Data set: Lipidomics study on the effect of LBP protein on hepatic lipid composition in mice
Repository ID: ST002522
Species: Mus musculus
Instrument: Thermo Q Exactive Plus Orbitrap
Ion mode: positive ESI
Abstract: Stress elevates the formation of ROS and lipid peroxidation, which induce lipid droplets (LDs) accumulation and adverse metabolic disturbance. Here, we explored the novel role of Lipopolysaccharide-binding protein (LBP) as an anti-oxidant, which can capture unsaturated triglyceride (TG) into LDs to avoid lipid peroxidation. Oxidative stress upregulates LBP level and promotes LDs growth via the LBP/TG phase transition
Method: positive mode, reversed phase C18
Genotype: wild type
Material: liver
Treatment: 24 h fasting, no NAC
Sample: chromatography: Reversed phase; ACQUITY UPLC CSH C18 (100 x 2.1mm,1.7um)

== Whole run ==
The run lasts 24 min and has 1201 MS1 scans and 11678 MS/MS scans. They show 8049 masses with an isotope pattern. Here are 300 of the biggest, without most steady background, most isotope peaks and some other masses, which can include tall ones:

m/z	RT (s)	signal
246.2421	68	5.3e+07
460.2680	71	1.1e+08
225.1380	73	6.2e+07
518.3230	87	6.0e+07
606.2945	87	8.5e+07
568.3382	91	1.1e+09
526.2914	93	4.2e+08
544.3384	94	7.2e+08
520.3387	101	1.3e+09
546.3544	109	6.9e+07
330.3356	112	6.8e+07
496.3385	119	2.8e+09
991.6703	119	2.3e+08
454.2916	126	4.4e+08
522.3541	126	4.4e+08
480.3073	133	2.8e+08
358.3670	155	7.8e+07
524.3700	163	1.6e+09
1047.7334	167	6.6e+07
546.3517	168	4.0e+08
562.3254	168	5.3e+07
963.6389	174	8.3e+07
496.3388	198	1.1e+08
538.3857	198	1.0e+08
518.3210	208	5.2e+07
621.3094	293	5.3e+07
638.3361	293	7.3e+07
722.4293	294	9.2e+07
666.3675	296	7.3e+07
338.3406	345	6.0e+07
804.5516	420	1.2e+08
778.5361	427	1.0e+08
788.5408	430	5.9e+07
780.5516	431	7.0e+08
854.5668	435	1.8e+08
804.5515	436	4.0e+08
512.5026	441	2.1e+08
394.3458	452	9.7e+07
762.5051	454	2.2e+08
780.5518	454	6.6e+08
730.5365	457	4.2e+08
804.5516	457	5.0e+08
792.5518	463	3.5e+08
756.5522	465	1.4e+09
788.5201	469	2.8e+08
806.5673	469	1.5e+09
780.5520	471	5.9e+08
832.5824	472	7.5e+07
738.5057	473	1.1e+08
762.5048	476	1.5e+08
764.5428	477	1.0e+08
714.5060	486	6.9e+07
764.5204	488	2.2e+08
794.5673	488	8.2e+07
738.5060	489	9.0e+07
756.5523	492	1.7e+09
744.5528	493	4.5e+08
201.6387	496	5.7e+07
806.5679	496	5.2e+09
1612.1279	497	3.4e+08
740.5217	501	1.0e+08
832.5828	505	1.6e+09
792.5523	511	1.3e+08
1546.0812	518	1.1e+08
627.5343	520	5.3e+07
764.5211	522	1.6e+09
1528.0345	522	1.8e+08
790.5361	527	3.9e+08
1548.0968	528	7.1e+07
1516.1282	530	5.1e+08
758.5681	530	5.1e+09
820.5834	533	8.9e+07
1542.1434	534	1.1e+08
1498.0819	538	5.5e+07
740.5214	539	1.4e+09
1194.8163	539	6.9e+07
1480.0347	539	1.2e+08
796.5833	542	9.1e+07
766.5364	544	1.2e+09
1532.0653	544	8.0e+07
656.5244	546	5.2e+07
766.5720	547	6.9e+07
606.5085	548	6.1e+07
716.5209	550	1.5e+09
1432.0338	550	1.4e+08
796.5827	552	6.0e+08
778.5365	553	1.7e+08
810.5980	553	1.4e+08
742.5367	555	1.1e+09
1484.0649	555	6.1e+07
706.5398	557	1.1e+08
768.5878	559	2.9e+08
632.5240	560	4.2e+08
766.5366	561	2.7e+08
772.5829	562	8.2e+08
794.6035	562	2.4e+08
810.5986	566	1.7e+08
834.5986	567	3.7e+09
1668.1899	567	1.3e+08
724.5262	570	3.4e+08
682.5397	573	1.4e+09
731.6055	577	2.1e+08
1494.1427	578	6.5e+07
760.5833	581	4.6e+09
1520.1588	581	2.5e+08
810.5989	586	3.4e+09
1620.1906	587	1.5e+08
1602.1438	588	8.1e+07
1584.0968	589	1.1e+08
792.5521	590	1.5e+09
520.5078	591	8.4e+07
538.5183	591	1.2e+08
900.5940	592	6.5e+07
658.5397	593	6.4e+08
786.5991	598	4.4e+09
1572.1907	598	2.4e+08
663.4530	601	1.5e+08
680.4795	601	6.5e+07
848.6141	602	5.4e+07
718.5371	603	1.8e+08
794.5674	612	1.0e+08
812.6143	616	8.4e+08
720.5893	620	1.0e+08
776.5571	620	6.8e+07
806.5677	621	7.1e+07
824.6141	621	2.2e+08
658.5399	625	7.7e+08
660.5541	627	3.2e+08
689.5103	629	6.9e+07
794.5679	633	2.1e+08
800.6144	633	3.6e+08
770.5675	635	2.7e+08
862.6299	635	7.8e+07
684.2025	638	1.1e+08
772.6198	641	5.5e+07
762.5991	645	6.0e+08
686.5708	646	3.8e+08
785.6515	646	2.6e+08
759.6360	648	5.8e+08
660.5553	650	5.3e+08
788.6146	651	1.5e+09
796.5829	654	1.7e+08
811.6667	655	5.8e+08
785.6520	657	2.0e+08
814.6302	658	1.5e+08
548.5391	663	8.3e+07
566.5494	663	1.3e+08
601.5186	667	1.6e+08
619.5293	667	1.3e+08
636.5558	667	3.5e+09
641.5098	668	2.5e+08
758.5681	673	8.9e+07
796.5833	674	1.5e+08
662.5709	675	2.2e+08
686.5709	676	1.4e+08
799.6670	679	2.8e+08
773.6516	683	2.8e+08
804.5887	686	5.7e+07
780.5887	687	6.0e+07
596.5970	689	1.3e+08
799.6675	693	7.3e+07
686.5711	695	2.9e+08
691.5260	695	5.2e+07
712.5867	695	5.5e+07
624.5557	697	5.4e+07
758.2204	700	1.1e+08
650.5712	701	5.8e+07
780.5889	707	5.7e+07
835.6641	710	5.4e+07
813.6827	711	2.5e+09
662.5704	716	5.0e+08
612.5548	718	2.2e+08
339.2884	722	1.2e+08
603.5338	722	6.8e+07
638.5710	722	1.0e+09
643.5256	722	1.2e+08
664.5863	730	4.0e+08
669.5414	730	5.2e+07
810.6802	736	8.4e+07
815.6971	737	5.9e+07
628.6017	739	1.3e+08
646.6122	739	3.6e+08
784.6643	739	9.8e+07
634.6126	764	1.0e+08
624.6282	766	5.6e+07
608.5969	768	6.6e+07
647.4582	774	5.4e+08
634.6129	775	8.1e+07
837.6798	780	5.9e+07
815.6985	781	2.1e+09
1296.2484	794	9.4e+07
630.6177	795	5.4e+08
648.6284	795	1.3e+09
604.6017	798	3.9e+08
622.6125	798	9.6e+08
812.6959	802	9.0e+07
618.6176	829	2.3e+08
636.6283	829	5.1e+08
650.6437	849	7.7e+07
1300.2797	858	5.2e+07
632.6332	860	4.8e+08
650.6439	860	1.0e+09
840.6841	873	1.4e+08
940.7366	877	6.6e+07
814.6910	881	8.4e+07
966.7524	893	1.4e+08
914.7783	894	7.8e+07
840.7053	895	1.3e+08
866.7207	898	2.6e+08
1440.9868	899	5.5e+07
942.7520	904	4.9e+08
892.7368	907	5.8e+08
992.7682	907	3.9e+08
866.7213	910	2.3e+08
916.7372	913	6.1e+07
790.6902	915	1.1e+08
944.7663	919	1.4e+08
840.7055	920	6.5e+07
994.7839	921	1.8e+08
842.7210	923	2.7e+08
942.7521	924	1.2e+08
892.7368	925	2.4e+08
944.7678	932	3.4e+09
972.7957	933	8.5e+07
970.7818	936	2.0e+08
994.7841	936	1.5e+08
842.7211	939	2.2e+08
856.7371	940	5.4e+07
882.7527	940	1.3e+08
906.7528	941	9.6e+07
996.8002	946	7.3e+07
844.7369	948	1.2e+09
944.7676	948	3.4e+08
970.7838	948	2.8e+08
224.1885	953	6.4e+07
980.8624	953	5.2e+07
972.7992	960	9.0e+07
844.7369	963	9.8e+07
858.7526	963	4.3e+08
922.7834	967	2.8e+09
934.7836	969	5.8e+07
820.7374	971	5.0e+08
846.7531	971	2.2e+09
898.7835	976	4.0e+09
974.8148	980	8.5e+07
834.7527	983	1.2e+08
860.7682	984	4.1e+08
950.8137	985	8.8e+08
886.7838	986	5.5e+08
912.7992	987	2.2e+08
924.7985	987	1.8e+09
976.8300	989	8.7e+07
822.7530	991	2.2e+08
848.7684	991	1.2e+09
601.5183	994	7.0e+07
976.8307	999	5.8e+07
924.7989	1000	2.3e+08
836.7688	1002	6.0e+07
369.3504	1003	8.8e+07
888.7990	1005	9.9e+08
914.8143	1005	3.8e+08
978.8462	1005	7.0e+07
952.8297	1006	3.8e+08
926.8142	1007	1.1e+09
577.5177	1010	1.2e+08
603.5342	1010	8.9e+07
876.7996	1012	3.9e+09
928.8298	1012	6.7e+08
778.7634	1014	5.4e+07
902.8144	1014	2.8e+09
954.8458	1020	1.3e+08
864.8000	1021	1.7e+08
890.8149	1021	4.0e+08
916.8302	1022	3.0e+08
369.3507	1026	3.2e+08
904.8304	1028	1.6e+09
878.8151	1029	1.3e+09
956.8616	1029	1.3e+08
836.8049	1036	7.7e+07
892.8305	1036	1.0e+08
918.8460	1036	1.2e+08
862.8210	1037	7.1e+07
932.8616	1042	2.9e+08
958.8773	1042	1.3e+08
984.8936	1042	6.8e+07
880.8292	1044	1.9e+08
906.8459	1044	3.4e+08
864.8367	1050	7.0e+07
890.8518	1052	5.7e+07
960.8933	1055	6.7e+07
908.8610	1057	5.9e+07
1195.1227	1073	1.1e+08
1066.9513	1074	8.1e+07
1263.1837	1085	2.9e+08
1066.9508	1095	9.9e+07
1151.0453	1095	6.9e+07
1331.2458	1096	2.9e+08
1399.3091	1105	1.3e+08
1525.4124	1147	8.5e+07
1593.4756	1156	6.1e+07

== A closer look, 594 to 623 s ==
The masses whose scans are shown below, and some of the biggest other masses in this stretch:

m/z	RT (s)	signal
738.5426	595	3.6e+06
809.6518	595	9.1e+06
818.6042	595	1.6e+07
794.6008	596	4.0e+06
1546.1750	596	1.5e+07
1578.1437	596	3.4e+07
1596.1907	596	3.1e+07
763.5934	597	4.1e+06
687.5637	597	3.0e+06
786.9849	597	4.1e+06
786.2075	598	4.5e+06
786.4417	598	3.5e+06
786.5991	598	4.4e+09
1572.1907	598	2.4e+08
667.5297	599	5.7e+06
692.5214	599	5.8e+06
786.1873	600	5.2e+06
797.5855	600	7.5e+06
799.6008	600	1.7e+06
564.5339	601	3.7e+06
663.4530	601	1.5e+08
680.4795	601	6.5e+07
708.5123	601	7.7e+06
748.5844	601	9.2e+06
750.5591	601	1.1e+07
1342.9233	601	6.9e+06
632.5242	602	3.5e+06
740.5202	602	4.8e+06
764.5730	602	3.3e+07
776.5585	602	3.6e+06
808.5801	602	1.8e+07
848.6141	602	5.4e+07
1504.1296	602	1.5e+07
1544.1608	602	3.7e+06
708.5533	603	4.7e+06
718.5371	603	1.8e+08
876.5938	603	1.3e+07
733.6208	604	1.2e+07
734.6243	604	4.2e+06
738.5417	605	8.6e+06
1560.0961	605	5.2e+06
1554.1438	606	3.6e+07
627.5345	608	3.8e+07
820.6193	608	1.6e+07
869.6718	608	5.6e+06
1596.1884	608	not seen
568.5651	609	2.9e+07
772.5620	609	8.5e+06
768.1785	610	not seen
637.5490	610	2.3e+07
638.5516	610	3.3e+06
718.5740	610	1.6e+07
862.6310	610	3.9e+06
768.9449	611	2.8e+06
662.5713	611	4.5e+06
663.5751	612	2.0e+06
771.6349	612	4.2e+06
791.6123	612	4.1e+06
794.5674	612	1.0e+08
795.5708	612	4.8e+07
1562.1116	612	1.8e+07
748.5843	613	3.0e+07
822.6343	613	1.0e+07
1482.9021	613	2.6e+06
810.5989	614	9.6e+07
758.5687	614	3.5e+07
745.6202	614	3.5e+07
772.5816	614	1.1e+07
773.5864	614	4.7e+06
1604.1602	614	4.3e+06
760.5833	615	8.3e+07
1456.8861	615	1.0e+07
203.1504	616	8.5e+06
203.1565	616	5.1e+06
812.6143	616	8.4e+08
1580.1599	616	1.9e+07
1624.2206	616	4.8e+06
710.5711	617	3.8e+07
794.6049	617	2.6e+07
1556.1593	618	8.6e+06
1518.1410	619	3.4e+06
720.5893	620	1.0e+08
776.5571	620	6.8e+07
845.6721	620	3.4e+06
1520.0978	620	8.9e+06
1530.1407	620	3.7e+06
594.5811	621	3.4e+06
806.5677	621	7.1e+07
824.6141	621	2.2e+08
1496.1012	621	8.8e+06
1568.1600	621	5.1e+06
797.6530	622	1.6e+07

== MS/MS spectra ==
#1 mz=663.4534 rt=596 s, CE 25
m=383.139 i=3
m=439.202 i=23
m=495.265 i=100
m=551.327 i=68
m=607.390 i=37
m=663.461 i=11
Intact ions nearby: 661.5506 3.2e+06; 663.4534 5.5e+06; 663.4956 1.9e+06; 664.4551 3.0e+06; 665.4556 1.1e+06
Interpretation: Putatively Tris(2,4-di-tert-butylphenyl)phosphate (C42H63O4P, [M+H]+): CC(C)(C)c1ccc(OP(=O)(Oc2ccc(C(C)(C)C)cc2C(C)(C)C)Oc2ccc(C(C)(C)C)cc2C(C)(C)C)c(C(C)(C)C)c1.
Peak formulas, by exact mass: 663.461: C42H64O4P+ precursor | 607.390: C38H56O4P+ loss of C4H8 | 551.327: C34H48O4P+ loss of C8H16 | 495.265: C30H40O4P+ loss of C12H24 | 439.202: C26H32O4P+

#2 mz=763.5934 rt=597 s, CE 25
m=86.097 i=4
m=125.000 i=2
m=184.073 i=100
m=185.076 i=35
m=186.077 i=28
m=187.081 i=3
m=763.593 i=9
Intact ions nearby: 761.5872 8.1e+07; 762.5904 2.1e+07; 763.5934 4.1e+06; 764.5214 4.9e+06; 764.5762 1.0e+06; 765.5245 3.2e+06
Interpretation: Ion formula probably C41H84N2O8P+.
Peak formulas, by exact mass: 763.593: C41H84N2O8P+ precursor | 184.073: C5H15NO4P+ | 86.097: C5H12N+

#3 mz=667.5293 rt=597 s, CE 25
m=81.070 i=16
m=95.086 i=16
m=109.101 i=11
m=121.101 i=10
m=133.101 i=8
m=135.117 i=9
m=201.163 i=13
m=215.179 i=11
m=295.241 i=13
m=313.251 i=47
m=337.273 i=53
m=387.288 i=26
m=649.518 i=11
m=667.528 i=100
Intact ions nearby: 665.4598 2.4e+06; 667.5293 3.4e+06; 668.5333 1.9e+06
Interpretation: Ion formula probably C43H71O5+.
Peak formulas, by exact mass: 667.528: C43H71O5+ precursor | 649.518: C43H69O4+ loss of H2O | 295.241: C22H31+ | 215.179: C16H23+ | 201.163: C15H21+ | 135.117: C10H15+ | 133.101: C10H13+ | 121.101: C9H13+ | 109.101: C8H13+ | 95.086: C7H11+ | 81.070: C6H9+

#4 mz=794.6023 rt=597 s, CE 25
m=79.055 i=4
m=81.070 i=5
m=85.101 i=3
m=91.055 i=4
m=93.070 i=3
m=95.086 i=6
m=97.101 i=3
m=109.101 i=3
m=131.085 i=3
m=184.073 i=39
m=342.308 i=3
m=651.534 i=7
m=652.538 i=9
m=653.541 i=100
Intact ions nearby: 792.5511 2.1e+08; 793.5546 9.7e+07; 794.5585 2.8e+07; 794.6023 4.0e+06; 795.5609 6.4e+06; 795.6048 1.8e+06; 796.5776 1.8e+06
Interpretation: Likely formula C46H84NO7P ([M+H]+, ion C46H85NO7P+). A better scan would help confirm this. The spectrum may be mixed.
Peak formulas, by exact mass: 184.073: C5H15NO4P+ | 95.086: C7H11+ | 81.070: C6H9+

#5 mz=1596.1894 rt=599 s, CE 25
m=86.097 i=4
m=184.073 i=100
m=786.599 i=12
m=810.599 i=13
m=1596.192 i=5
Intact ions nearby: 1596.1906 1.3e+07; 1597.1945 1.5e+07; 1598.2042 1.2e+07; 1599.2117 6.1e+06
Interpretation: Ion formula probably C90H169N2O16P2+.
Peak formulas, by exact mass: 1596.192: C90H169N2O16P2+ precursor | 184.073: C5H15NO4P+ | 86.097: C5H12N+

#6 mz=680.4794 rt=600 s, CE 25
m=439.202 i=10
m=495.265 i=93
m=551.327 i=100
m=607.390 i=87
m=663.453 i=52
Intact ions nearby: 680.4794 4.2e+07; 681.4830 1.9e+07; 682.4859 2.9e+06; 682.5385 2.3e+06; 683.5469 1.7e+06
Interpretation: Comes out with scan 1, and together they fit one molecule, C42H63O4P, as [M+H]+ there and [M+NH4]+ here. Likely Tris(2,4-di-tert-butylphenyl)phosphate, CC(C)(C)c1ccc(OP(=O)(Oc2ccc(C(C)(C)C)cc2C(C)(C)C)Oc2ccc(C(C)(C)C)cc2C(C)(C)C)c(C(C)(C)C)c1 or a close isomer (C42H63O4P, [M+NH4]+).
Ranked candidates for C42H63O4P [M+NH4]+: Tris(2,4-di-tert-butylphenyl)phosphate, CC(C)(C)c1ccc(OP(=O)(Oc2ccc(C(C)(C)C)cc2C(C)(C)C)Oc2ccc(C(C)(C)C)cc2C(C)(C)C)c(C(C)(C)C)c1 (36%) | tris(3,5-ditert-butylphenyl) phosphate, CC(C)(C)c1cc(OP(=O)(Oc2cc(C(C)(C)C)cc(C(C)(C)C)c2)Oc2cc(C(C)(C)C)cc(C(C)(C)C)c2)cc(C(C)(C)C)c1 (4%) | other (60%)
Peak formulas, by exact mass: 663.453: C42H64O4P+ loss of NH3 | 607.390: C38H56O4P+ loss of C4H11N | 551.327: C34H48O4P+ loss of C8H19N | 495.265: C30H40O4P+ loss of C12H27N

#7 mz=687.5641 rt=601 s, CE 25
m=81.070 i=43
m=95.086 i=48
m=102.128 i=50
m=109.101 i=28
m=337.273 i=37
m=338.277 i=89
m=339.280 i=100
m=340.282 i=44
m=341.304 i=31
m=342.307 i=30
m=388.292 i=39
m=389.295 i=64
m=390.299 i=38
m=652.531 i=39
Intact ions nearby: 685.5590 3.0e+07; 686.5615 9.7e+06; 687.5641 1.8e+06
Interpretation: Mass differences fit H2O + NH3 to 652.531. Small ions: 109.101 C8H13+, 102.128 C6H16N+, 95.086 C7H11+, 81.070 C6H9+.

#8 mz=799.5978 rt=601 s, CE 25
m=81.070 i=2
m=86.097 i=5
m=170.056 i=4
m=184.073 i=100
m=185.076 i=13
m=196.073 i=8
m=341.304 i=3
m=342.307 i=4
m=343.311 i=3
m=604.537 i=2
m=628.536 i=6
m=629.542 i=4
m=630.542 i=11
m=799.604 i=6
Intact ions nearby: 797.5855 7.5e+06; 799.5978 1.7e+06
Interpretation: Tentatively the lipid PC 34:2 (C42H80NO8P, [M+CH3CN+H]+). This ion alone may not settle the call.
Peak formulas, by exact mass: 799.604: C44H84N2O8P+ precursor | 196.073: C6H15NO4P+ | 184.073: C5H15NO4P+ | 86.097: C5H12N+

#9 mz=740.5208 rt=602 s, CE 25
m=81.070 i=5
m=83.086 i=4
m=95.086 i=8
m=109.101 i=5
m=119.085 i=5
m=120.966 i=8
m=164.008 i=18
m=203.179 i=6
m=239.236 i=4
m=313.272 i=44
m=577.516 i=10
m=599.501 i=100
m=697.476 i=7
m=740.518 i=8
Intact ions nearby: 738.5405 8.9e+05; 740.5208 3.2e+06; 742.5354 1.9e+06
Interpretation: Likely the lipid PE 34:1 (C39H76NO8P, [M+Na]+). This ion alone may not settle the call.
Peak formulas, by exact mass: 740.518: C39H76NNaO8P+ precursor | 599.501: C37H68NaO4+ loss of C2H8NO4P | 577.516: C35H70NaO4+ loss of C4H6NO4P | 203.179: C15H23+ | 164.008: C2H8NNaO4P+ | 119.085: C9H11+ | 109.101: C8H13+ | 95.086: C7H11+ | 81.070: C6H9+

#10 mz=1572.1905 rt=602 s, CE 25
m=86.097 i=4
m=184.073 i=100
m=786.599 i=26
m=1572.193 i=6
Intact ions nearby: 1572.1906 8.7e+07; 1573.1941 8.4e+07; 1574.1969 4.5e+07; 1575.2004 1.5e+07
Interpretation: [2M+H]+ of PC 36:2, C44H84NO8P. This ion alone may not settle the call.
Peak formulas, by exact mass: 1572.193: C88H169N2O16P2+ precursor | 184.073: C5H15NO4P+

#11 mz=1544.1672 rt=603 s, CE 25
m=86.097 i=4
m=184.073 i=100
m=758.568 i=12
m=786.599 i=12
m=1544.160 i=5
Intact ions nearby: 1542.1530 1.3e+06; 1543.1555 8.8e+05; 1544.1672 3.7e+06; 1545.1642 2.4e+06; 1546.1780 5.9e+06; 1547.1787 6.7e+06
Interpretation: Ion formula probably C86H165N2O16P2+.
Peak formulas, by exact mass: 1544.160: C86H165N2O16P2+ precursor | 184.073: C5H15NO4P+

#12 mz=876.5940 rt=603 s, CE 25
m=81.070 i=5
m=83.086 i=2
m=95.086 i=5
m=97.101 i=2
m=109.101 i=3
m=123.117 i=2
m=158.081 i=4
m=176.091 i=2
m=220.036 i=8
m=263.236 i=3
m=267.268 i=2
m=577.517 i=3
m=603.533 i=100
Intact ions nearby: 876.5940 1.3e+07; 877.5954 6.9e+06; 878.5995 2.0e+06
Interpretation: Ion formula probably C46H87NO12P+.
Peak formulas, by exact mass: 603.533: C39H71O4+ | 220.036: C7H11NO5P+ | 95.086: C7H11+ | 81.070: C6H9+

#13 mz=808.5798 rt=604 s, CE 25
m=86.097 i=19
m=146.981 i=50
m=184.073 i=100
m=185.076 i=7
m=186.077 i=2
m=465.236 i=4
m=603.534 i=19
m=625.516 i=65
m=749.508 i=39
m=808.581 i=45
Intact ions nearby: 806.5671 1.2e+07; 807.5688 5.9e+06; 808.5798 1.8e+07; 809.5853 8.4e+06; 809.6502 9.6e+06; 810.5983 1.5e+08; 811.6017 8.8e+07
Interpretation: Ion formula probably C44H84NNaO8P+. Likely class: Glycerophospholipids.
Peak formulas, by exact mass: 808.581: C44H84NNaO8P+ precursor | 749.508: C41H75NaO8P+ loss of C3H9N | 146.981: C2H5NaO4P+ | 86.097: C5H12N+

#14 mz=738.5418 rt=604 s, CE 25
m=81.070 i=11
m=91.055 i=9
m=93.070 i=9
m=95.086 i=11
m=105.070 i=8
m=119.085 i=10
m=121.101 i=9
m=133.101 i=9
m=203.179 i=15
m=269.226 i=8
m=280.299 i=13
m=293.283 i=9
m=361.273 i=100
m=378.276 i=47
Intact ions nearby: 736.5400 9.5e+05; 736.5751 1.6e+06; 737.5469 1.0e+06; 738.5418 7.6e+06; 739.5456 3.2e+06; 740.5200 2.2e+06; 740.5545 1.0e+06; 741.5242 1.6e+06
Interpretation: Composition C42H77NO7P+; not identified further.

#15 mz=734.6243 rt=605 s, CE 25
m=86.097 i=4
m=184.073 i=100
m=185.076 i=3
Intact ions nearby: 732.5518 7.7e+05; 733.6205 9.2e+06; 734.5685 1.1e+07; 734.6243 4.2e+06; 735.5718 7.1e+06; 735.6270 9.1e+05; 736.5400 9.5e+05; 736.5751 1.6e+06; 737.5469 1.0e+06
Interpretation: [M+H]+ of SM 36:0;O2, C41H85N2O6P. The selected precursor is its M+1 isotope peak. The spectrum may be mixed.

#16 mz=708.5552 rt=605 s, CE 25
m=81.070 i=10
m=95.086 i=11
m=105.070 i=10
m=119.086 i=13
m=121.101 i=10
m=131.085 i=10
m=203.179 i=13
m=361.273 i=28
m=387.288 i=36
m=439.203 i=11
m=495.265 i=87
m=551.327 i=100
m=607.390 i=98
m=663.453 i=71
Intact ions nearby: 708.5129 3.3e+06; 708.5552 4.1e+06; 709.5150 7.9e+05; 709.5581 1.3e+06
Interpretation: Ion formula probably C45H74NO5+. Much of the strong signal is not assigned to this ion.

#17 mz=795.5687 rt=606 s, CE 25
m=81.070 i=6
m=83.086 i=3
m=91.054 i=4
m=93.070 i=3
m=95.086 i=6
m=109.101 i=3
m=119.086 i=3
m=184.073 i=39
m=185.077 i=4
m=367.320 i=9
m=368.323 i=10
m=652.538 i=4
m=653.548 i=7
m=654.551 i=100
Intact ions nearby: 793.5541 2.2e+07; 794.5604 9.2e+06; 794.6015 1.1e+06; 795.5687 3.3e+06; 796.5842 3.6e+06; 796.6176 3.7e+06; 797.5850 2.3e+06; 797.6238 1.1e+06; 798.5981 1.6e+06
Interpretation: Ion formula probably C45H81NO8P+. The selected precursor is its M+1 isotope peak.

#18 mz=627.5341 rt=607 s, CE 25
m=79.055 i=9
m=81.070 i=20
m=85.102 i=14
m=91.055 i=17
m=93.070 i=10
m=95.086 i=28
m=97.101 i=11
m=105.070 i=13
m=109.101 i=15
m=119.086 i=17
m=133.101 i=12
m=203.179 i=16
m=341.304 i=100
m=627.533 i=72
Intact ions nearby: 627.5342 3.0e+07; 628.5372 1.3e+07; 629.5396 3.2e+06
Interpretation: Composition C41H71O4+; not identified further. Likely class: Glycerolipids.
Peak formulas, by exact mass: 627.533: C41H71O4+ precursor | 203.179: C15H23+ | 133.101: C10H13+ | 119.086: C9H11+ | 109.101: C8H13+ | 105.070: C8H9+ | 97.101: C7H13+ | 95.086: C7H11+ | 93.070: C7H9+ | 91.055: C7H7+ | 85.102: C6H13+ | 81.070: C6H9+ | 79.055: C6H7+

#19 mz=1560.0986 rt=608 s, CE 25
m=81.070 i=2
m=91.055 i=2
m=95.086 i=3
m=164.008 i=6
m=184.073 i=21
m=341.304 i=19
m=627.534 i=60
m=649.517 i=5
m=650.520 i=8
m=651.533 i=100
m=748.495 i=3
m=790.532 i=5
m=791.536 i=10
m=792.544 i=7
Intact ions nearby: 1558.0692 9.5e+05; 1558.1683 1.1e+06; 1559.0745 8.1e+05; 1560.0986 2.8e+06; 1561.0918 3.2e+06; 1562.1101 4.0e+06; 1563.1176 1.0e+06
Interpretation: Ion formula probably C88H157N2O16P2+. This ion alone may not settle the call. Much of the strong signal is not assigned to this ion.

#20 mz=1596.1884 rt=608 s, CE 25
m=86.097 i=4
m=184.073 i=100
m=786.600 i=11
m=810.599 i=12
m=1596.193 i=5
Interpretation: Ion formula probably C90H169N2O16P2+.
Peak formulas, by exact mass: 1596.193: C90H169N2O16P2+ precursor | 184.073: C5H15NO4P+ | 86.097: C5H12N+

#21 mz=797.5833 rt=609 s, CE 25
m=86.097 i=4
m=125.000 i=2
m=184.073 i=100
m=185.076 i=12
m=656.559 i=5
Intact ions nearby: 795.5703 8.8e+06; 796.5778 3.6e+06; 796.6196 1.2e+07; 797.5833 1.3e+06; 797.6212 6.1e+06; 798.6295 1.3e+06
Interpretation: Ion formula probably C45H83NO8P+. The spectrum may be mixed.

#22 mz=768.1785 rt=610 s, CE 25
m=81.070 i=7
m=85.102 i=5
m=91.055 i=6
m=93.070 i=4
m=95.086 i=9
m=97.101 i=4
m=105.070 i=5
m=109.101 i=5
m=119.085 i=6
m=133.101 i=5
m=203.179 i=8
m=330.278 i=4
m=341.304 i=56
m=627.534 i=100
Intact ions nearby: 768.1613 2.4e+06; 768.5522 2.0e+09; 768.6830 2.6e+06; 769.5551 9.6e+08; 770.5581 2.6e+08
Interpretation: Small ions: 119.085 C9H11+, 95.086 C7H11+, 91.055 C7H7+, 81.070 C6H9+.

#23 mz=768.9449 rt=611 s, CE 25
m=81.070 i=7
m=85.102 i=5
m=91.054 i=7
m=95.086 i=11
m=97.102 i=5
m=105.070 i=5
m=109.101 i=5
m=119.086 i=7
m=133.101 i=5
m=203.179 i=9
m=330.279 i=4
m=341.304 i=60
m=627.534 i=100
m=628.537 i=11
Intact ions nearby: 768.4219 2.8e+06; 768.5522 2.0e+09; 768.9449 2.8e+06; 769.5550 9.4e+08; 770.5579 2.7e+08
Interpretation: Small ions: 133.101 C10H13+, 119.086 C9H11+, 109.101 C8H13+, 105.070 C8H9+, 95.086 C7H11+, 91.054 C7H7+, 81.070 C6H9+. The spectrum may be mixed.

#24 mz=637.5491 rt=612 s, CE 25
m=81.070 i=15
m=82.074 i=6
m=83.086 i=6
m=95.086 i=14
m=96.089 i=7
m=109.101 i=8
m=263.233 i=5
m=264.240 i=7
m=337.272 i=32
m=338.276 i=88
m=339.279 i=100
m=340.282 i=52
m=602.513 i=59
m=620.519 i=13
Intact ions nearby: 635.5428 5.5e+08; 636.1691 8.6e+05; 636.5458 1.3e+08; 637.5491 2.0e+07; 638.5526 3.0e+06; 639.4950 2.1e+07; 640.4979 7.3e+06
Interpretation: Ion formula probably C38H73N2O5+. This ion alone may not settle the call.
Peak formulas, by exact mass: 602.513: C38H68NO4+ loss of H2O + NH3 | 339.279: C23H35N2+ | 263.233: C13H31N2O3+ | 109.101: C8H13+ | 95.086: C7H11+ | 83.086: C6H11+ | 81.070: C6H9+

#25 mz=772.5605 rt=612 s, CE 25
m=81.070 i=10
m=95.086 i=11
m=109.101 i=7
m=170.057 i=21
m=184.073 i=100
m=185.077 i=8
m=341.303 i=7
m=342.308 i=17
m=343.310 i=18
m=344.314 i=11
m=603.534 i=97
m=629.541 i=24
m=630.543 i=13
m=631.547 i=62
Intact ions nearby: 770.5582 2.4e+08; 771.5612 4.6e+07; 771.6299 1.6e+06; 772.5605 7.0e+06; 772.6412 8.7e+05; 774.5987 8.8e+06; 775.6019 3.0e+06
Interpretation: Mass differences fit C2H8NO4P to 631.547. Small ions: 109.101 C8H13+, 95.086 C7H11+, 81.070 C6H9+.

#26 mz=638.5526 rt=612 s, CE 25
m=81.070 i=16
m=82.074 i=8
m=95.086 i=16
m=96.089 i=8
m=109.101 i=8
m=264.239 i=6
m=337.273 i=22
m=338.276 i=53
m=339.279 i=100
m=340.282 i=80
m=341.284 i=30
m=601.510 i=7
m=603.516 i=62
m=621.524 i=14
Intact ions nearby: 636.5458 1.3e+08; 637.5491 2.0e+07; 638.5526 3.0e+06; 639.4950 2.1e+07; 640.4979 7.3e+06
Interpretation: Mass differences fit H2O + NH3 to 603.516. Small ions: 109.101 C8H13+, 95.086 C7H11+, 81.070 C6H9+.

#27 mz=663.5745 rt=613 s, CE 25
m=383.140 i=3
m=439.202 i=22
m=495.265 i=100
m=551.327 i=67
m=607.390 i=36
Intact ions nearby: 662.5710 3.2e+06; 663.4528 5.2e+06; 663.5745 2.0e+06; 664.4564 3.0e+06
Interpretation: Composition C41H76NO5+; not identified further. The selected precursor is its M+1 isotope peak. The spectrum may be mixed.

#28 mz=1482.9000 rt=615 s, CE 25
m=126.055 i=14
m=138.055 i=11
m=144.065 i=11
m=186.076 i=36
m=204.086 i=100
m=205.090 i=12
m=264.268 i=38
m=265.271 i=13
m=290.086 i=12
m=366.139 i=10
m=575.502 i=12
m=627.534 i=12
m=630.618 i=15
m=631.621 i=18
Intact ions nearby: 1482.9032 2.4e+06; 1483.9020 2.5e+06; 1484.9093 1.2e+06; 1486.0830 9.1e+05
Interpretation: Likely formula C73H131N3O27 ([M+H]+, ion C73H132N3O27+).
Ranked candidates for C73H131N3O27 [M+H]+: CCCCCCCCC=CCCCCCCCCCCCCCC(=O)NC(COC1OC(CO)C(OC2OC(CO)C(OC3OC(CO)C(O)C(O)C3NC(C)=O)C(OC3(C(=O)O)CC(O)C(NC(=O)CO)C(C(O)C(O)CO)O3)C2O)C(O)C1O)C(O)C=CCCCCCCCCCCCCC (10%) | other (90%)
Peak formulas, by exact mass: 366.139: C14H24NO10+ | 290.086: C11H16NO8+ | 264.268: C18H34N+ | 204.086: C8H14NO5+ | 186.076: C8H12NO4+ | 144.065: C6H10NO3+ | 138.055: C7H8NO2+ | 126.055: C6H8NO2+

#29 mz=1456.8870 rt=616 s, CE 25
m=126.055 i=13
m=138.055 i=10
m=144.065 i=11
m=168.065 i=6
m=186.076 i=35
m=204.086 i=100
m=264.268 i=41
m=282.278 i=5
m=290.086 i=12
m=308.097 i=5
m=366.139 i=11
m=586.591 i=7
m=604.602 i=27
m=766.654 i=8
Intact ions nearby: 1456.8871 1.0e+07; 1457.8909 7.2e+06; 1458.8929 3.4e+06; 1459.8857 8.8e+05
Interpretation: Likely formula C71H129N3O27 ([M+H]+, ion C71H130N3O27+).
Ranked candidates for C71H129N3O27 [M+H]+: CCCCCCCCCCCCCC=CC(O)C(COC1OC(CO)C(OC2OC(CO)C(OC3OC(CO)C(O)C(O)C3NC(C)=O)C(OC3(C(=O)O)CC(O)C(NC(=O)CO)C(C(O)C(O)CO)O3)C2O)C(O)C1O)NC(=O)CCCCCCCCCCCCCCCCCCCCC (46%) | other (54%)
Peak formulas, by exact mass: 366.139: C14H24NO10+ | 308.097: C11H18NO9+ | 290.086: C11H16NO8+ | 282.278: C18H36NO+ | 264.268: C18H34N+ | 204.086: C8H14NO5+ | 186.076: C8H12NO4+ | 168.065: C8H10NO3+ | 144.065: C6H10NO3+ | 138.055: C7H8NO2+ | 126.055: C6H8NO2+

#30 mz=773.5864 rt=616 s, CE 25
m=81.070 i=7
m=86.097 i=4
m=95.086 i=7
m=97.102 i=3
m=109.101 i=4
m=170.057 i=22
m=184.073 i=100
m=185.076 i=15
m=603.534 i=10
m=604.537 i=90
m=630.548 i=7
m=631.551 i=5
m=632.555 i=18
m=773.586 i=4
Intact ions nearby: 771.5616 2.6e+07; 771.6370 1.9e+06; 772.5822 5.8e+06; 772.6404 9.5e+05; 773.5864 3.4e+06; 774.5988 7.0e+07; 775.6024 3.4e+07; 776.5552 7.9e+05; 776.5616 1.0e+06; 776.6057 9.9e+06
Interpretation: Composition C43H83NO8P+; not identified further. The selected precursor is its M+1 isotope peak.

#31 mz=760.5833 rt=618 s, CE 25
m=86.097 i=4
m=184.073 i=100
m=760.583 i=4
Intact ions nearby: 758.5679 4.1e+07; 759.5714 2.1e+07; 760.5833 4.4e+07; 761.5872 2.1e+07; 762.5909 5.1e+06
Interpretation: Likely formula C42H82NO8P ([M+H]+, ion C42H83NO8P+).
Peak formulas, by exact mass: 760.583: C42H83NO8P+ precursor | 184.073: C5H15NO4P+

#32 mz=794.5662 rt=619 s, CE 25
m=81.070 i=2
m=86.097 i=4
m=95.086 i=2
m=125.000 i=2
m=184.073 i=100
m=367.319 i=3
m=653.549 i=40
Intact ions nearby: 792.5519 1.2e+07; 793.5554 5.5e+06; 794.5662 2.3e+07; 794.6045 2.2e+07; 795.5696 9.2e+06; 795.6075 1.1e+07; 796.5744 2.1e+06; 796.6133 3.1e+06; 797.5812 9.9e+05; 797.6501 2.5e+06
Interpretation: Composition C45H81NO8P+; not identified further.
Peak formulas, by exact mass: 184.073: C5H15NO4P+ | 86.097: C5H12N+

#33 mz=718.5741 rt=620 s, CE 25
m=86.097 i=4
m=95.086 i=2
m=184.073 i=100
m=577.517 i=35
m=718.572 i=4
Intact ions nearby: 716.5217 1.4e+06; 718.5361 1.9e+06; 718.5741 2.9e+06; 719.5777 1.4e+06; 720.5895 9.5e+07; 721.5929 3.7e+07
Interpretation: [M+H]+ of PC O-32:1, C40H80NO7P (rule-based lipid annotation).
Peak formulas, by exact mass: 718.572: C40H81NO7P+ precursor | 184.073: C5H15NO4P+

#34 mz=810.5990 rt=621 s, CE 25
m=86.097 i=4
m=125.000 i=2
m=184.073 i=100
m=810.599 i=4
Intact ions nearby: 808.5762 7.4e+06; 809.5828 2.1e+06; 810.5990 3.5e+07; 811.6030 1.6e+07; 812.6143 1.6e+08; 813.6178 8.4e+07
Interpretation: Likely formula C46H84NO8P ([M+H]+, ion C46H85NO8P+).
Peak formulas, by exact mass: 810.599: C46H85NO8P+ precursor | 184.073: C5H15NO4P+ | 86.097: C5H12N+

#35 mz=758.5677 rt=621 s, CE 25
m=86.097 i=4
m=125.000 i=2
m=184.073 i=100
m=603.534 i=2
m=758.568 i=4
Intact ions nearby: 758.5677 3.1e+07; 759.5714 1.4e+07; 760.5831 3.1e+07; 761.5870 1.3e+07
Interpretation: [M+H]+ of PC 34:2, C42H80NO8P.
Peak formulas, by exact mass: 758.568: C42H81NO8P+ precursor | 184.073: C5H15NO4P+ | 86.097: C5H12N+

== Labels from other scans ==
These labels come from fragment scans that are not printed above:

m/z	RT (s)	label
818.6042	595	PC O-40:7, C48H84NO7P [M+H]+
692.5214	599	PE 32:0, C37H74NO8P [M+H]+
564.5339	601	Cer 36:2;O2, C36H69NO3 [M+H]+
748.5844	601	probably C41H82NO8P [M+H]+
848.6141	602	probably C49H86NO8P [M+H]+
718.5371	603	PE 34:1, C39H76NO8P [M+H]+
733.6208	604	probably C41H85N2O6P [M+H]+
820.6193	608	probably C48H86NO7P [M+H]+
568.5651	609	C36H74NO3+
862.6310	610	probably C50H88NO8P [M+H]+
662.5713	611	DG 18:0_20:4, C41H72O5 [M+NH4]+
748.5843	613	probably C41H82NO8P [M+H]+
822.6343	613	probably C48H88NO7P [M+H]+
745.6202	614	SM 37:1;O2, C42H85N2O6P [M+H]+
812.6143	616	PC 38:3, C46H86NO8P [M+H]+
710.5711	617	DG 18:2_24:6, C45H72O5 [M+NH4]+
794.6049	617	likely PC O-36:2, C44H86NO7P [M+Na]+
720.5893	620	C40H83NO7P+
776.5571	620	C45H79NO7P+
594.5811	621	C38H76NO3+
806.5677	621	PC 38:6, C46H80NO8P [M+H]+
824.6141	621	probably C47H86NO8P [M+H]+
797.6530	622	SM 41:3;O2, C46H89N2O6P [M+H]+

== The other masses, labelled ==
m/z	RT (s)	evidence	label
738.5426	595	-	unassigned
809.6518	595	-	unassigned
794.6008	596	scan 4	probably C46H84NO7P [M+H]+ (the spectrum may be mixed)
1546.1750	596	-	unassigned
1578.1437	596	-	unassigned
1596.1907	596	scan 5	tentatively C90H169N2O16P2+
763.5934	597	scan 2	tentatively C41H84N2O8P+
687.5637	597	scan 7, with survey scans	probably an isotope peak of 684.5553
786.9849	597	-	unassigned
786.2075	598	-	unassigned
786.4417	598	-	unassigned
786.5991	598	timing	probably [M+H]+ of the molecule that gives 1572.1907 (likely PC 36:2)
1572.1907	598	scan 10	likely PC 36:2, C44H84NO8P [2M+H]+
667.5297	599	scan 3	tentatively C43H71O5+
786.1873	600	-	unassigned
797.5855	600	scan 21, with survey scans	probably an isotope peak of 796.5831
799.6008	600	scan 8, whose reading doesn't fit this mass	unassigned
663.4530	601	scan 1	putatively Tris(2,4-di-tert-butylphenyl)phosphate, C42H63O4P [M+H]+, usually a lab contaminant
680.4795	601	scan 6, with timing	probably [M+NH4]+ of the molecule that gives 663.4530 (putatively Tris(2,4-di-tert-butylphenyl)phosphate), usually a lab contaminant
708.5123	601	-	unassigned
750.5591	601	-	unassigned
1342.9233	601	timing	probably [2M+NH4]+ of the molecule that gives 663.4530 (putatively Tris(2,4-di-tert-butylphenyl)phosphate), usually a lab contaminant
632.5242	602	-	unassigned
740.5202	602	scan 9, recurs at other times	likely PE 34:1, C39H76NO8P [M+Na]+ (perhaps background, or a peak's tail)
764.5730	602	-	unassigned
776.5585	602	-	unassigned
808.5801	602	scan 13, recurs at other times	tentatively C44H84NNaO8P+ (perhaps background, or a peak's tail)
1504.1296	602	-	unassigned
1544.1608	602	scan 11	tentatively C86H165N2O16P2+
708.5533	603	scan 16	tentatively C45H74NO5+ (the spectrum may be mixed)
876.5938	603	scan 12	tentatively C46H87NO12P+
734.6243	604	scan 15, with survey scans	probably an isotope peak of 733.6208
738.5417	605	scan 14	probably C42H77NO7P+
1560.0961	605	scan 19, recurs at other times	tentatively C88H157N2O16P2+ (the spectrum may be mixed) (perhaps background, or a peak's tail)
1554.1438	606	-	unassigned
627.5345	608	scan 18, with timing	probably [M+H-H2O]+ of the molecule that gives 662.5713 (DG 18:0_20:4)
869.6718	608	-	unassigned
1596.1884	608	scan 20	tentatively C90H169N2O16P2+ (not in the survey scan, so doubtful)
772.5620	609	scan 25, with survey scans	probably an isotope peak of 768.5522
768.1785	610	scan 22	unassigned
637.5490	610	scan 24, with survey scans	probably an isotope peak of 634.5397, and not the ion that its scan alone suggests
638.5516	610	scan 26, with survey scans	probably an isotope peak of 634.5397
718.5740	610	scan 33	PC O-32:1, C40H80NO7P [M+H]+
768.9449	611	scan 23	unassigned
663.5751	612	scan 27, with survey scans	probably an isotope peak of 662.5713
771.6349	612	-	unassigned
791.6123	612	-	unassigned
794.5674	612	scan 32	C45H81NO8P+
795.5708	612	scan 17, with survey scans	probably an isotope peak of 794.5674
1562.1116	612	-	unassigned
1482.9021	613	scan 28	probably C73H131N3O27 [M+H]+
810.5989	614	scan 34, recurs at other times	probably C46H84NO8P [M+H]+ (perhaps background, or a peak's tail)
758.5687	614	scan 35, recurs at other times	PC 34:2, C42H80NO8P [M+H]+ (perhaps background, or a peak's tail)
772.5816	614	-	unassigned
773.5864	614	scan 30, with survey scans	probably an isotope peak of 772.5816
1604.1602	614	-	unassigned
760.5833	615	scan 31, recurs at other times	probably C42H82NO8P [M+H]+ (perhaps background, or a peak's tail)
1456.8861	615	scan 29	probably C71H129N3O27 [M+H]+
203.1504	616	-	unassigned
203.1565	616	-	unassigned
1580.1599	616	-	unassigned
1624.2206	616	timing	probably [2M+H]+ of the molecule that gives 812.6143 (PC 38:3)
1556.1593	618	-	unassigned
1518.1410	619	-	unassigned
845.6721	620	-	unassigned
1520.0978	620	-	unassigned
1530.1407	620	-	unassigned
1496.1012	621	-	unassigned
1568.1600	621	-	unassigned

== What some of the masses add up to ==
- At 598 s, 2 masses probably come from one molecule, likely PC 36:2 (C44H84NO8P): 1572.1907 [2M+H]+ and 786.5991 [M+H]+.
- At 601 s, 3 masses probably come from one molecule, putatively Tris(2,4-di-tert-butylphenyl)phosphate (C42H63O4P), usually a lab contaminant: 663.4530 [M+H]+, 680.4795 [M+NH4]+ and 1342.9233 [2M+NH4]+.
- At 611 s, 2 masses probably come from one molecule, DG 18:0_20:4 (C41H72O5): 662.5713 [M+NH4]+ and 627.5345 [M+H-H2O]+.
- At 616 s, 2 masses probably come from one molecule, PC 38:3 (C46H86NO8P): 812.6143 [M+H]+ and 1624.2206 [2M+H]+.